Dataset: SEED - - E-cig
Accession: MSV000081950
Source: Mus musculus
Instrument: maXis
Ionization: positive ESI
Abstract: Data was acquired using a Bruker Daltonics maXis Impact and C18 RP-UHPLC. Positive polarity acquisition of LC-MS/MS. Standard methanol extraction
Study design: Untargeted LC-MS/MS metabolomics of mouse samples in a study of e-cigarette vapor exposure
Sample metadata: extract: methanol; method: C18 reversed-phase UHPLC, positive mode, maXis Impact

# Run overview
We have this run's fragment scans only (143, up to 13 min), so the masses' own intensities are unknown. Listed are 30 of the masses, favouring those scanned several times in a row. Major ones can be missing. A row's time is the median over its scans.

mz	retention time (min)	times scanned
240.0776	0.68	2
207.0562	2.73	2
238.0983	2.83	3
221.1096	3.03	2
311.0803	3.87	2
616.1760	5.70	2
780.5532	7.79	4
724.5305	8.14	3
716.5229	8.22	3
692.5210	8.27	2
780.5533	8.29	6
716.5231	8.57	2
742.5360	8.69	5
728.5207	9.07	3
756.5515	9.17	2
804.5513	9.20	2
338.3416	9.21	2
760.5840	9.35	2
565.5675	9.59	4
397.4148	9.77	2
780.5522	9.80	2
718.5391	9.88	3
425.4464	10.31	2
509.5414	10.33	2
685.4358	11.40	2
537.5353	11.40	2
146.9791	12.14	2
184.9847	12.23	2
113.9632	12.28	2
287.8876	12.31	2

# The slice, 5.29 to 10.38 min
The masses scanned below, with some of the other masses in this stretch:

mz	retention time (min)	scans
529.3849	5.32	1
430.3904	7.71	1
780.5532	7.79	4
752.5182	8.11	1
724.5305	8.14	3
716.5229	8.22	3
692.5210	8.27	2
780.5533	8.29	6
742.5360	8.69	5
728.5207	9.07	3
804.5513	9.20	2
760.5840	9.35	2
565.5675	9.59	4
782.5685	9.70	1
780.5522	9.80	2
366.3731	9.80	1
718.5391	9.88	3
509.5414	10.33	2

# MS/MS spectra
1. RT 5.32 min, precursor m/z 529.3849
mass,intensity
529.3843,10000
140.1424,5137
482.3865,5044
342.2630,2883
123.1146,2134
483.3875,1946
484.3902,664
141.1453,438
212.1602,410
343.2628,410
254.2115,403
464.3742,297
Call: Tentative composition C28H53N2O7+.

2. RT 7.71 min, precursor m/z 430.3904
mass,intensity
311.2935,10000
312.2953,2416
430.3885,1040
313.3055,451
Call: [M]+ of C25H52NO4; a weak lead is bis(2-hydroxyethyl)-methyl-(2-octadecanoyloxyethyl)azanium, CCCCCCCCCCCCCCCCCC(=O)OCC[N+](C)(CCO)CCO or something close to it. Estimated probability 0.62.
Peak assignments: 430.3885: precursor; 311.2935: C20H39O2+

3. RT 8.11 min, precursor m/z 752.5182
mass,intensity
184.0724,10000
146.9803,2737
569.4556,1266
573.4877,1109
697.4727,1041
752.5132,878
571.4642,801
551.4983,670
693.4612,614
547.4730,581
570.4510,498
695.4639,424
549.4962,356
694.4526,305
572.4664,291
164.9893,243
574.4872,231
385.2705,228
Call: Tentative composition C40H76NNaO8P+. Estimated probability 0.53.
Peak assignments: 752.5132: precursor; 695.4639: C37H69NaO8P+ (loss of C3H7N); 146.9803: C2H5NaO4P+

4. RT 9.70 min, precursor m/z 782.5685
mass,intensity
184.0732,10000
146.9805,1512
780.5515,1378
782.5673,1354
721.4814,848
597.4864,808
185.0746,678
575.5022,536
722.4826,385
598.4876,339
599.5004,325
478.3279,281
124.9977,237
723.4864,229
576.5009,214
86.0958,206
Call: Tentative composition C44H81NO8P+. Estimated probability 0.70. Class: Glycerophospholipids.
Peak assignments: 782.5673: precursor; 575.5022: C37H67O4+

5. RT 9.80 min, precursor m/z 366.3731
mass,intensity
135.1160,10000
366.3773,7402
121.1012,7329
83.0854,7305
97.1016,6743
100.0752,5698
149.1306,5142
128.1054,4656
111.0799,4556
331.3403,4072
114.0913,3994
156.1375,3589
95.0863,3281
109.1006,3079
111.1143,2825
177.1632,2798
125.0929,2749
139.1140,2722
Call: Ranked ion formulas (unconfirmed): C24H48NO+ 0.91. If right, neutral C24H47NO, [M+H]+. If C24H48NO+: fragments: 177.1632 C13H21+, 156.1375 C9H18NO+, 149.1306 C11H17+, 135.1160 C10H15+, 128.1054 C7H14NO+, 121.1012 C9H13+, 114.0913 C6H12NO+, 111.0799 C7H11O+, 109.1006 C8H13+, 100.0752 C5H10NO+, 97.1016 C7H13+, 95.0863 C7H11+, 83.0854 C6H11+. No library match.

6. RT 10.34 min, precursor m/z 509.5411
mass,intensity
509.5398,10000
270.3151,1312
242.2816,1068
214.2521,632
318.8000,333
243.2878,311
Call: Tentative composition C33H69N2O+. Estimated probability 0.72.
Candidates for C33H68N2O [M+H]+, with the chance of each: 1-octadecyl-3-tetradecylurea, CCCCCCCCCCCCCCCCCCNC(=O)NCCCCCCCCCCCCCC 11%; 1,3-dihexadecylurea, CCCCCCCCCCCCCCCCNC(=O)NCCCCCCCCCCCCCCCC 3%; none of these 86%
Peak assignments: 509.5398: precursor; 270.3151: C18H40N+; 242.2816: C16H36N+; 214.2521: C14H32N+

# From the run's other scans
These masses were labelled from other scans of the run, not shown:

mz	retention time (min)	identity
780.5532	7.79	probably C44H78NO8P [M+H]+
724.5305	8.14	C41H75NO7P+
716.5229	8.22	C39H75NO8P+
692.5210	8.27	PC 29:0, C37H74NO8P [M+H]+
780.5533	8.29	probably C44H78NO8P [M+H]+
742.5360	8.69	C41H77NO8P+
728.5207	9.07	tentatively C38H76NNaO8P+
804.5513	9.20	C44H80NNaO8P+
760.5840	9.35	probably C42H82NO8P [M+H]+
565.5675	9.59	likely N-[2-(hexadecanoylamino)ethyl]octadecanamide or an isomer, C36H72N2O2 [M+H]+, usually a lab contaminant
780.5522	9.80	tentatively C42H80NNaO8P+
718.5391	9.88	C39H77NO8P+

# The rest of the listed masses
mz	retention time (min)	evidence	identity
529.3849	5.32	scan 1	tentatively C28H53N2O7+
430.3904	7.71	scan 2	tentatively bis(2-hydroxyethyl)-methyl-(2-octadecanoyloxyethyl)azanium or an isomer, C25H52NO4 [M]+, usually a lab contaminant
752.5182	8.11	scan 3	tentatively C40H76NNaO8P+
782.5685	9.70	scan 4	tentatively C44H81NO8P+
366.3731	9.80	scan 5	unassigned
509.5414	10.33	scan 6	tentatively C33H69N2O+